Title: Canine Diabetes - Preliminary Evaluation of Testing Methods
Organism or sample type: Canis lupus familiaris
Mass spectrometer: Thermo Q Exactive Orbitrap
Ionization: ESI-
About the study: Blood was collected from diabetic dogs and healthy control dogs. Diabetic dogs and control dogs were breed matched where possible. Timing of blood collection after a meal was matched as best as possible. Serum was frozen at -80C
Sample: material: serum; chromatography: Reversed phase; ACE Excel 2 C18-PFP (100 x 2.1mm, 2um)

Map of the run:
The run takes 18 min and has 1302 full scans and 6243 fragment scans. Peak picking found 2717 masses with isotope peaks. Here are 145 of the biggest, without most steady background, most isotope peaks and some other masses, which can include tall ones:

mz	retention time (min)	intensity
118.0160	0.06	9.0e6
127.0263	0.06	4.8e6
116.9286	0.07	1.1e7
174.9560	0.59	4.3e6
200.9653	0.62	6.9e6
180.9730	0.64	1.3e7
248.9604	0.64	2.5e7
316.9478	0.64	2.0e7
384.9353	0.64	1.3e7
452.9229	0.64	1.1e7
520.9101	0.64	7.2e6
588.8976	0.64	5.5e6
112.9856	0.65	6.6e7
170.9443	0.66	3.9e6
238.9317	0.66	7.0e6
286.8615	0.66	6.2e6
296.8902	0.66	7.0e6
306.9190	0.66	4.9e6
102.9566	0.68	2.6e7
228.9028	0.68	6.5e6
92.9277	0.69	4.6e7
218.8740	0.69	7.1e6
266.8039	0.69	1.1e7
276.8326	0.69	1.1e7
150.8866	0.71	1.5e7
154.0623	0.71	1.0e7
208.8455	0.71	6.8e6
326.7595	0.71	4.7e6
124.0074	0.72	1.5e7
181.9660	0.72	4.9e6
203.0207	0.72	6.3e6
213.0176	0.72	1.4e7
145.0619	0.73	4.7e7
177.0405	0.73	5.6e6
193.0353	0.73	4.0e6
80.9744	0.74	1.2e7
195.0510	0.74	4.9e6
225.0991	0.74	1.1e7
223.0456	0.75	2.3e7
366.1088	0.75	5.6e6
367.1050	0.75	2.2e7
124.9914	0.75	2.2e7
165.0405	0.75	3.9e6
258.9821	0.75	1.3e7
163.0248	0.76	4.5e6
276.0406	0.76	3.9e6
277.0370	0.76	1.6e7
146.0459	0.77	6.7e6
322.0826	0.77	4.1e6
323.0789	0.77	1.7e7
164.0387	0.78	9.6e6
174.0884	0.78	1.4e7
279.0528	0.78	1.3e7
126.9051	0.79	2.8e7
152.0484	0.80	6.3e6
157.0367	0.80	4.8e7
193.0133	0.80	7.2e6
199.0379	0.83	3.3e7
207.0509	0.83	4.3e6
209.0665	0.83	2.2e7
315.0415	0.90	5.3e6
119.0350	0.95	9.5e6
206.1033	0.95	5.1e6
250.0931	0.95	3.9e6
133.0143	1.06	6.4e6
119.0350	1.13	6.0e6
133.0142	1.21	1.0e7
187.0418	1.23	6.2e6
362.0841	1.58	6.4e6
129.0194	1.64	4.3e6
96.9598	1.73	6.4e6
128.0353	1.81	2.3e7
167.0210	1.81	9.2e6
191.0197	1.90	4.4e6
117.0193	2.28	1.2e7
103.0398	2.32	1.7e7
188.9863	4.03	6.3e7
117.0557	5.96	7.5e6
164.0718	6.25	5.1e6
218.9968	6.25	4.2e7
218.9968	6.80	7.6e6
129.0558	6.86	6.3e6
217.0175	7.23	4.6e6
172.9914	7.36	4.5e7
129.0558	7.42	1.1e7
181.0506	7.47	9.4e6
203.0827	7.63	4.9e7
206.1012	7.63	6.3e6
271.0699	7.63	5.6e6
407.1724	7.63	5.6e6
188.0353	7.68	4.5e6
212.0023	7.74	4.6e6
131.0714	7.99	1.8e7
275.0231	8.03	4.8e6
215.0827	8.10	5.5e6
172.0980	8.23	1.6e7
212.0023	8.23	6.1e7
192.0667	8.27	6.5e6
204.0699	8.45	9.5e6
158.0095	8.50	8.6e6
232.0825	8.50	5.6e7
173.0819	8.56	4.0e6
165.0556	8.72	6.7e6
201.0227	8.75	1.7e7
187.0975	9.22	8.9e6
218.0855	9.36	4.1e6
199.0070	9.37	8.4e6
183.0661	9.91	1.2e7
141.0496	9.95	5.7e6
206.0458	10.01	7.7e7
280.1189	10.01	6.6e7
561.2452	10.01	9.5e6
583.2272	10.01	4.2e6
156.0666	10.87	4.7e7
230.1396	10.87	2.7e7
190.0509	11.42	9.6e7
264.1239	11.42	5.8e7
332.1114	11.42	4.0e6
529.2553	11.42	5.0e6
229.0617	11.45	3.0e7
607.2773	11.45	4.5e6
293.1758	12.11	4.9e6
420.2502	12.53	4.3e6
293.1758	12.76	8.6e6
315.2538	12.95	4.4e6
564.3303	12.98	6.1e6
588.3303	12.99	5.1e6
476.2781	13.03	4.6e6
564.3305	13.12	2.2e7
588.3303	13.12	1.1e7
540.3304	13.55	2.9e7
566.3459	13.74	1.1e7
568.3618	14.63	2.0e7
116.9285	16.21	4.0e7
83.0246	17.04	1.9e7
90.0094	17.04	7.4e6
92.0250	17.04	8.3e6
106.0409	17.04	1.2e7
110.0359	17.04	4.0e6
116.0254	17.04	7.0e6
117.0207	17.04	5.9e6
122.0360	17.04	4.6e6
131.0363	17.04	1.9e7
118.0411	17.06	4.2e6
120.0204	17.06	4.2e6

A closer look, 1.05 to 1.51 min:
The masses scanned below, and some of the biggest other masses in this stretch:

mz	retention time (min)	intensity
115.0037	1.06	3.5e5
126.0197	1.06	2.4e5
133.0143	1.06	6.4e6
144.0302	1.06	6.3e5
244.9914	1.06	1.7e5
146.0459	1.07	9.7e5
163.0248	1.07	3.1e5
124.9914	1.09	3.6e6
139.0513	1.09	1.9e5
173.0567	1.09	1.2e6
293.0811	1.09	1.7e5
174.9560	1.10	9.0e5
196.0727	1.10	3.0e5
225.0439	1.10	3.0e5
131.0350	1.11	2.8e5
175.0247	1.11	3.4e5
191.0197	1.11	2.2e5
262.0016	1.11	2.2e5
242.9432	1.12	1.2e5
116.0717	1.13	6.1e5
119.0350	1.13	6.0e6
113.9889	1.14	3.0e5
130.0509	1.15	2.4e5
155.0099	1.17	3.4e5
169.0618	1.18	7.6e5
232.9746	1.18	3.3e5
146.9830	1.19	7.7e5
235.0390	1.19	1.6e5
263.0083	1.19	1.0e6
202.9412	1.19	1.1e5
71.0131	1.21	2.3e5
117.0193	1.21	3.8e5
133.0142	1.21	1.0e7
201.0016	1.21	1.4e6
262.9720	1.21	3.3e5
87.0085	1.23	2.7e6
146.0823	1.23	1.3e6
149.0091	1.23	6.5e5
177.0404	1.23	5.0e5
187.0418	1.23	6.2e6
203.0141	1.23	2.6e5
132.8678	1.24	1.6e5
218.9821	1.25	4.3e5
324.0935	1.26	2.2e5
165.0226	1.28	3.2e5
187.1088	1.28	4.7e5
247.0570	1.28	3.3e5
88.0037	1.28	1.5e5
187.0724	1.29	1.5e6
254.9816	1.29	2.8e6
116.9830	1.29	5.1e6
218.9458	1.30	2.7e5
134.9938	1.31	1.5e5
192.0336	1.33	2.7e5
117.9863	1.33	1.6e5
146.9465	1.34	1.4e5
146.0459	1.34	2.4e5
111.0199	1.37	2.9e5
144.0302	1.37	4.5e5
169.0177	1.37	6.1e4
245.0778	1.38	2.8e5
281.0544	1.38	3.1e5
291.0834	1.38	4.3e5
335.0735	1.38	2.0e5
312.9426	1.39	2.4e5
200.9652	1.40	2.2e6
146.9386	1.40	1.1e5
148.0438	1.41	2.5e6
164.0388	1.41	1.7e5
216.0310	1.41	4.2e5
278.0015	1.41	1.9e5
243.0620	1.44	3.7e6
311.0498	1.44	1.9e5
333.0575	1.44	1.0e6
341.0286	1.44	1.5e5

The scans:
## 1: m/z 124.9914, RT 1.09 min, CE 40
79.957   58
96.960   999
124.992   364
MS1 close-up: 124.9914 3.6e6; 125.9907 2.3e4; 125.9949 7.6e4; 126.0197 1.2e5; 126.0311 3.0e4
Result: [M-H]- of C2H6O4S: Ethyl sulfate, CCOS(=O)(=O)O. Likely class: Organic sulfuric acids and derivatives.
Peaks: 124.992: C2H5O4S- precursor; 96.960: HO4S- hydrogen sulfate
Chance of each structure for C2H6O4S [M-H]-: Ethyl sulfate, CCOS(=O)(=O)O: 0.96; not listed: 0.04

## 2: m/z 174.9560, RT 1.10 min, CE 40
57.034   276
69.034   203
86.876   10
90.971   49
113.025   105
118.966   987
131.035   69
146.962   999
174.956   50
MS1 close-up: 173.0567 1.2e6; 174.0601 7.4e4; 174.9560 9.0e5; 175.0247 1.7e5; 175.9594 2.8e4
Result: Reads as calcium adduct ion (CaC3H3O6-).

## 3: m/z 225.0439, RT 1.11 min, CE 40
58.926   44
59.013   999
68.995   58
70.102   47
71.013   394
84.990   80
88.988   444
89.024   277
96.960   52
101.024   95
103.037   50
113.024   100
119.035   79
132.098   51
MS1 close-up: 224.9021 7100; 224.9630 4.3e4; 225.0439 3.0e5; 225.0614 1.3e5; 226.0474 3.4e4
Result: Likely formula C7H14O6S ([M-H]-, ion C7H13O6S-). Likely class: Organooxygen compounds.
Peaks: 119.035: C4H7O4- loss of C3H6O2S; 113.024: C5H5O3-; 101.024: C4H5O3- loss of C3H8O3S; 96.960: HO4S- loss of C7H12O2; 89.024: C3H5O3- loss of C4H8O3S; 88.988: C2HO4- loss of C5H12O2S; 71.013: C3H3O2- loss of C4H10O4S; 59.013: C2H3O2- loss of C5H10O4S
Chance of each structure for C7H14O6S [M-H]-: 2-(hydroxymethyl)-6-(sulfanylmethoxy)oxane-3,4,5-triol, OCC1OC(OCS)C(O)C(O)C1O: 0.36; 2-(hydroxymethyl)-6-methylsulfanyloxyoxane-3,4,5-triol, CSOC1OC(CO)C(O)C(O)C1O: 0.20; 6-(hydroxymethyl)-2-(sulfanylmethyl)oxane-2,3,4,5-tetrol, OCC1OC(O)(CS)C(O)C(O)C1O: 0.03; not listed: 0.41

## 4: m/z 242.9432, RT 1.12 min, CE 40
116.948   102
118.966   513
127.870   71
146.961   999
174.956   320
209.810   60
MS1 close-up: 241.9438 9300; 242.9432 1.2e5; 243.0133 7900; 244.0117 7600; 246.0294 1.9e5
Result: Reads as inorganic or metal-containing ion.

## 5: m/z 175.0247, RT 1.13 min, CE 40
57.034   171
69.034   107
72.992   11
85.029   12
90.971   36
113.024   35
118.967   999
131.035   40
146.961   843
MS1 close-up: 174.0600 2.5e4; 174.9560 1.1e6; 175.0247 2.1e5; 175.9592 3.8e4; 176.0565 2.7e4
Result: Ion formula C6H7O6-; adduct and structure open. Some main peaks are unassigned, so the spectrum may be mixed. The spectrum may be mixed.

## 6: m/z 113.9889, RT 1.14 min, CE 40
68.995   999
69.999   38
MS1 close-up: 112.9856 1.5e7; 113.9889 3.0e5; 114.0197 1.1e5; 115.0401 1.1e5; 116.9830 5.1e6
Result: [M-H]- of C2HF3O2, probably Trifluoroacetic acid, O=C(O)C(F)(F)F. Likely class: Carboxylic acids and derivatives. What was isolated is the M+1 isotope of that ion.

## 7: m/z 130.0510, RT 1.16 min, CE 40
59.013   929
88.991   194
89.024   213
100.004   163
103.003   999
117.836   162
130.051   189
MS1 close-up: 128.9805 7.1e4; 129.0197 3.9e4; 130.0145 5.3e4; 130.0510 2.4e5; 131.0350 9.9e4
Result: Ion formula C5H8NO3-; adduct and structure open.

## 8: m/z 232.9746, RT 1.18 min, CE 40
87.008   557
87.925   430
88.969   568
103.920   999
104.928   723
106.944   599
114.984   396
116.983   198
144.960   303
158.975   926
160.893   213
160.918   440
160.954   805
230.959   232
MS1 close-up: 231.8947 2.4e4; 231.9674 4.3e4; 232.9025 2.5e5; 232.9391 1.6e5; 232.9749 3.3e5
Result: Reads as inorganic or metal-containing ion. The spectrum may be mixed.

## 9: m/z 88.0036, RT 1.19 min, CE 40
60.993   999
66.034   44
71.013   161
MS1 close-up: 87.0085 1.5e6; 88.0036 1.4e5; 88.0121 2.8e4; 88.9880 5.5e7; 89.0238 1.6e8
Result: Best ion formula, uncertain: C2H2NO3-.
Peaks: 60.993: CHO3- loss of HCN

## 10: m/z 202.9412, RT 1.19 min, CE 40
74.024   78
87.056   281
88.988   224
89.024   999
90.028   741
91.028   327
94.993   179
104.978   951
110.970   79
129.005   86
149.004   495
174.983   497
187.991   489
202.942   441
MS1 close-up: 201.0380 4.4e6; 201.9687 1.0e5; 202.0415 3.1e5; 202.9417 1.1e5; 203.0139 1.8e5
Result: Reads as inorganic or metal-containing ion. This scan alone may not settle the call. The spectrum may be mixed.

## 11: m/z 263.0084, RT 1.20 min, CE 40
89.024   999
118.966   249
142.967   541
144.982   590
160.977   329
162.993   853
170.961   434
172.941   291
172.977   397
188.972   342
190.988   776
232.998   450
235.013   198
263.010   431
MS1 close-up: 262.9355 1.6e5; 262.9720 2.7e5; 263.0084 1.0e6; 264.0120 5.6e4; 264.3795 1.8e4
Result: Reads as inorganic or metal-containing ion.

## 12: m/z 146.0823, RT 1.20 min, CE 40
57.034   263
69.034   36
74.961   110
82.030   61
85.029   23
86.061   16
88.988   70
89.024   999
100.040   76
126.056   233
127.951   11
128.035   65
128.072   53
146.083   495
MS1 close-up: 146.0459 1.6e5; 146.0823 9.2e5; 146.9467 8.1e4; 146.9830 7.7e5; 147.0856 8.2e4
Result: Likely formula C6H13NO3 ([M-H]-, ion C6H12NO3-).
Peaks: 146.083: C6H12NO3- precursor; 128.072: C6H10NO2- loss of H2O; 100.040: C4H6NO2- loss of C2H6O; 89.024: C3H5O3- loss of C3H7N; 82.030: C4H4NO-; 57.034: C3H5O- loss of C3H7NO2
Chance of each structure for C6H13NO3 [M-H]-: Deoxyfuconojirimycin, CC1NCC(O)C(O)C1O: 0.10; not listed: 0.90

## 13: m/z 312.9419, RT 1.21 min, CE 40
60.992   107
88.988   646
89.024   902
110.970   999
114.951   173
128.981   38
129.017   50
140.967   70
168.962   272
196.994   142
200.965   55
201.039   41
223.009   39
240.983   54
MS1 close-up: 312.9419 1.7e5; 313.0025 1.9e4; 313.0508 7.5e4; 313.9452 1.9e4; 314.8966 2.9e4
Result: Reads as inorganic or metal-containing ion.

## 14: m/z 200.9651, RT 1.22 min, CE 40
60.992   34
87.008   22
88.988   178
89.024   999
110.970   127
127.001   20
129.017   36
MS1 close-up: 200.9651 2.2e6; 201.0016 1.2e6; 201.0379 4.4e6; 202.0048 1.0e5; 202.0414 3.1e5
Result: Reads as inorganic or metal-containing ion. This scan alone may not settle the call. The spectrum may be mixed.

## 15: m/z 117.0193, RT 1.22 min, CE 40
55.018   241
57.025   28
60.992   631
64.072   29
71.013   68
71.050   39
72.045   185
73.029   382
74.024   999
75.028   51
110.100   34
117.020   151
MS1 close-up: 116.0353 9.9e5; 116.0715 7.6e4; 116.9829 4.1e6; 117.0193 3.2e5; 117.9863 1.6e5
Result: Ion formula C4H5O4-; adduct and structure open. The spectrum may be mixed.
Peaks: 117.020: C4H5O4- precursor; 73.029: C3H5O2- loss of CO2; 71.013: C3H3O2- loss of CH2O2; 60.992: CHO3- loss of C3H4O; 55.018: C3H3O- loss of CH2O3

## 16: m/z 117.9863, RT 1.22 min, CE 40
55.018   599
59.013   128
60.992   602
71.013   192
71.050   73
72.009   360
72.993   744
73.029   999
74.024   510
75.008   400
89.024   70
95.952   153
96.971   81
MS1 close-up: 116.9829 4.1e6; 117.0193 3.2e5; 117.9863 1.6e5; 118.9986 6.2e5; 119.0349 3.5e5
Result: Ion formula C3HO5-; adduct and structure open. What was isolated is the M+1 isotope of that ion.

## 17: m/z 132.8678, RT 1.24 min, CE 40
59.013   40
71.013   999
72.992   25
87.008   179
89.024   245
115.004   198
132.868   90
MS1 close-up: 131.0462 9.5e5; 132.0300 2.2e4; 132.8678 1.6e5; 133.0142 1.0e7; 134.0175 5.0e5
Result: Not annotated. The spectrum may be mixed.

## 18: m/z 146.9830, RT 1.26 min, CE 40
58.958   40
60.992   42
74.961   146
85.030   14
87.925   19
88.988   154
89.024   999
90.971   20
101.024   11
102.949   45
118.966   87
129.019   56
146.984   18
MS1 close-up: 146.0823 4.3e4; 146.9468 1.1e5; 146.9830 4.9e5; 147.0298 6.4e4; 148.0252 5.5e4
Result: Likely formula C3H7ClO3 ([M+Na-2H]-, ion C3H5ClNaO3-). This ion alone may not settle the call.
Peaks: 146.984: C3H5ClNaO3- precursor; 89.024: C3H5O3- loss of ClNa; 74.961: HClNaO- loss of C3H4O2; 60.992: CHO3- loss of C2H4ClNa

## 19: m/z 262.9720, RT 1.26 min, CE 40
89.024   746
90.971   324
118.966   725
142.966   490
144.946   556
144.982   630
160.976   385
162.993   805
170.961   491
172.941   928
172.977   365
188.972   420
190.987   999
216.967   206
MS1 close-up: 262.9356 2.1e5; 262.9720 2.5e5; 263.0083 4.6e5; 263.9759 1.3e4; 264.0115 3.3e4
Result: Reads as inorganic or metal-containing ion. The spectrum may be mixed.

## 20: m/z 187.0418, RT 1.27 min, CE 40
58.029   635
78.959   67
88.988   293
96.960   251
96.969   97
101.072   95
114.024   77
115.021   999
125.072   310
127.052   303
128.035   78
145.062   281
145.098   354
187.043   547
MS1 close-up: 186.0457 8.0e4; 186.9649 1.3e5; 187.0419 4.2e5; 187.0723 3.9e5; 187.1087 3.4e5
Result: Unassigned. The spectrum may be mixed.

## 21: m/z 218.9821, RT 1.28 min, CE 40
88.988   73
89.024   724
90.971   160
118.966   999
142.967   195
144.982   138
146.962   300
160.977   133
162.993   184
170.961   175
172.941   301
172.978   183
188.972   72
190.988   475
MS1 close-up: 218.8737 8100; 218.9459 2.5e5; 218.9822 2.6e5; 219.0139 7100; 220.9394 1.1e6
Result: Reads as inorganic or metal-containing ion. The spectrum may be mixed.

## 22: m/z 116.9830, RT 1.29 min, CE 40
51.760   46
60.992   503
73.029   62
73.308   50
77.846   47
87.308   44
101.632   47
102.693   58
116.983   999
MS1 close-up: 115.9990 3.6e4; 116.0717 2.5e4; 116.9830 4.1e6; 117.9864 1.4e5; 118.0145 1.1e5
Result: Likely formula C3H2O5 ([M-H]-, ion C3HO5-). Likely class: Carboxylic acids and derivatives.
Peaks: 116.983: C3HO5- precursor; 60.992: CHO3- loss of C2O2
Chance of each structure for C3H2O5 [M-H]-: O=C1OC(=O)C(O)O1 (in silico): 0.12; carboxy 2-oxoacetate, O=CC(=O)OC(=O)O: 0.11; not listed: 0.77

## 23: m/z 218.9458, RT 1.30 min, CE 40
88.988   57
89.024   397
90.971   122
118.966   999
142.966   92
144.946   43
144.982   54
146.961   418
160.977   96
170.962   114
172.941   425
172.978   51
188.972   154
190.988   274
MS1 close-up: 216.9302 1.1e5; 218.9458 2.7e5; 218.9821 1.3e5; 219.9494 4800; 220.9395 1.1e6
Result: Reads as inorganic or metal-containing ion.

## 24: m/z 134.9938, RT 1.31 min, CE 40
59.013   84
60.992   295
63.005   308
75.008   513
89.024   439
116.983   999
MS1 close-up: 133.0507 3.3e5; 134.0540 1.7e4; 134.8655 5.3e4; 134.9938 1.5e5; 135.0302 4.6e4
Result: Best ion formula, uncertain: C3H3O6-.
Peaks: 116.983: C3HO5- loss of H2O; 60.992: CHO3- loss of C2H2O3

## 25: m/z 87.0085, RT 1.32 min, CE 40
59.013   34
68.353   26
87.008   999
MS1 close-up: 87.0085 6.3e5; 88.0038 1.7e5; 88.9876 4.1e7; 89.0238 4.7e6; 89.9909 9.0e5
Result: Best ion formula, uncertain: C3H3O3-. This ion alone may not settle the call.
Peaks: 87.008: C3H3O3- precursor; 59.013: C2H3O2- loss of CO

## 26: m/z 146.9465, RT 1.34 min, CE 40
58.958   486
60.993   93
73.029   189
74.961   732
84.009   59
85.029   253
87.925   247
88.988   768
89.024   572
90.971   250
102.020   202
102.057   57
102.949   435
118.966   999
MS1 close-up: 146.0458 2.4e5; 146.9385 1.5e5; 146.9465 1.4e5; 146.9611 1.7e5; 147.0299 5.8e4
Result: Reads as inorganic or metal-containing ion. The spectrum may be mixed.

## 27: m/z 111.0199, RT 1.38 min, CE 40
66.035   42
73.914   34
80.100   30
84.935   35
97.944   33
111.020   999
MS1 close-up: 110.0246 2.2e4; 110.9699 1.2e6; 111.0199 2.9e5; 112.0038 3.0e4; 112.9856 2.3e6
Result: Best ion formula, uncertain: C4H3N2O2-. The spectrum may be mixed.

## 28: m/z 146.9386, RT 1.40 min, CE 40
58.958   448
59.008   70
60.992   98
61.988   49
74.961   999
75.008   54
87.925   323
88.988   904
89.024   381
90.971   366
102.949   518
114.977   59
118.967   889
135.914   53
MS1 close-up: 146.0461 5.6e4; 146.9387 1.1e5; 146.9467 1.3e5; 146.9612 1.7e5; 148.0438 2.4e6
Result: Reads as inorganic or metal-containing ion. The spectrum may be mixed.

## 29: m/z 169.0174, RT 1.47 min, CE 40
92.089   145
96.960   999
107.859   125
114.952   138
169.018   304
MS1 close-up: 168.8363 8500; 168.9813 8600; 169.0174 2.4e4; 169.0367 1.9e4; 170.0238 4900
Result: Likely formula C4H10O5S ([M-H]-, ion C4H9O5S-). Likely class: Organic sulfuric acids and derivatives. The spectrum may be mixed.
Peaks: 169.018: C4H9O5S- precursor; 96.960: HO4S- loss of C4H8O

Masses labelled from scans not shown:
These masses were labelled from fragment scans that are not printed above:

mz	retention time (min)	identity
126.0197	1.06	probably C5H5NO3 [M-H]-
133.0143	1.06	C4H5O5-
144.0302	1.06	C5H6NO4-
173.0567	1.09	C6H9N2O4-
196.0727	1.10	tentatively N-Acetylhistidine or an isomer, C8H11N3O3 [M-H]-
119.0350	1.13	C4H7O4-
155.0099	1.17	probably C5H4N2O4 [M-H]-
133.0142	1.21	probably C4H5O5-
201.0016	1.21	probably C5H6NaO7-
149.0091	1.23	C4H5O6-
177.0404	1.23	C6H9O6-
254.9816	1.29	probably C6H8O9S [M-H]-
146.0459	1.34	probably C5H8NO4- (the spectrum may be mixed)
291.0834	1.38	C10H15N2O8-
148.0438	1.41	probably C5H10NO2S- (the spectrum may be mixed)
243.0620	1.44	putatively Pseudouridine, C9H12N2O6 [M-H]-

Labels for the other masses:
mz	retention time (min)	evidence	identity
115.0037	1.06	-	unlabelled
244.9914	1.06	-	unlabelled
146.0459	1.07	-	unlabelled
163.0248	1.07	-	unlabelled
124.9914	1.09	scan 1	Ethyl sulfate, C2H6O4S [M-H]-
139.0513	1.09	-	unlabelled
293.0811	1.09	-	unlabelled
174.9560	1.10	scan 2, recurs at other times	probably a calcium adduct ion (perhaps background, or a peak's tail)
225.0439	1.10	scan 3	probably C7H14O6S [M-H]-
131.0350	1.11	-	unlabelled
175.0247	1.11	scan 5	probably C6H7O6- (the spectrum may be mixed)
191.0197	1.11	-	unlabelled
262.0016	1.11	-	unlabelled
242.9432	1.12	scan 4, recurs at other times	probably an inorganic or metal-containing ion (perhaps background, or a peak's tail)
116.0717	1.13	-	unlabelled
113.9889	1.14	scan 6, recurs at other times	perhaps an isotope peak of C2F3O2- (perhaps background, or a peak's tail)
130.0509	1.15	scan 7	probably C5H8NO3-
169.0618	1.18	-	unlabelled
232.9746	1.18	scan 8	probably an inorganic or metal-containing ion
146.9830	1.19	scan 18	probably C3H7ClO3 [M+Na-2H]-
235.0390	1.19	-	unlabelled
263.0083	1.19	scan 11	probably an inorganic or metal-containing ion
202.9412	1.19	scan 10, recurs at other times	probably an inorganic or metal-containing ion (perhaps background, or a peak's tail)
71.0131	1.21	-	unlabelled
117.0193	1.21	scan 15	C4H5O4- (the spectrum may be mixed)
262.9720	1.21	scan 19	probably an inorganic or metal-containing ion
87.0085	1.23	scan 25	tentatively C3H3O3-
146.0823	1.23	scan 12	probably C6H13NO3 [M-H]-
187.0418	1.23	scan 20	unlabelled
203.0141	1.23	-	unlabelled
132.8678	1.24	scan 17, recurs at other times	unlabelled (perhaps background, or a peak's tail)
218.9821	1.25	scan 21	probably an inorganic or metal-containing ion
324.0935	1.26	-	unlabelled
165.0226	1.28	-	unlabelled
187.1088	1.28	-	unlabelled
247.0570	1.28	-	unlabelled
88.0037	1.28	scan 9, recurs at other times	tentatively C2H2NO3- (perhaps background, or a peak's tail)
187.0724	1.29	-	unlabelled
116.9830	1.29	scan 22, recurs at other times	probably C3H2O5 [M-H]- (perhaps background, or a peak's tail)
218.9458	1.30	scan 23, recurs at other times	probably an inorganic or metal-containing ion (perhaps background, or a peak's tail)
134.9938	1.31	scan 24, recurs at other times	tentatively C3H3O6- (perhaps background, or a peak's tail)
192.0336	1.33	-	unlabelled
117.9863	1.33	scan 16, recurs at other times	perhaps an isotope peak of C3HO5- (perhaps background, or a peak's tail)
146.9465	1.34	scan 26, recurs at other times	probably an inorganic or metal-containing ion (perhaps background, or a peak's tail)
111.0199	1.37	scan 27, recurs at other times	tentatively C4H3N2O2- (the spectrum may be mixed) (perhaps background, or a peak's tail)
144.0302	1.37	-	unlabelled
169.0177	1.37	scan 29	probably C4H10O5S [M-H]- (the spectrum may be mixed)
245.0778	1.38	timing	probably [M-H]- of the molecule that gives 291.0834 (C9H14N2O6)
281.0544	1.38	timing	probably [M+Cl]- of the molecule that gives 291.0834 (C9H14N2O6)
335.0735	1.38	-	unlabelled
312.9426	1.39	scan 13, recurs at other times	probably an inorganic or metal-containing ion (perhaps background, or a peak's tail)
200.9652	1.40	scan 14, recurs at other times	probably an inorganic or metal-containing ion (perhaps background, or a peak's tail)
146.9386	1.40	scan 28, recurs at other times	probably an inorganic or metal-containing ion (perhaps background, or a peak's tail)
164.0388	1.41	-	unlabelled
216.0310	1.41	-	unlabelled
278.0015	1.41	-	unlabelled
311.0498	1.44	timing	probably [M-H+HCOONa]- of the molecule that gives 243.0620 (putatively Pseudouridine)
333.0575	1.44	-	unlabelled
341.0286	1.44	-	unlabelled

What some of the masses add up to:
- At 1.38 min, 3 masses probably come from one molecule, C9H14N2O6: 291.0834 [M+HCOO]-, 245.0778 [M-H]- and 281.0544 [M+Cl]-.
- At 1.44 min, 2 masses probably come from one molecule, putatively Pseudouridine (C9H12N2O6): 243.0620 [M-H]- and 311.0498 [M-H+HCOONa]-.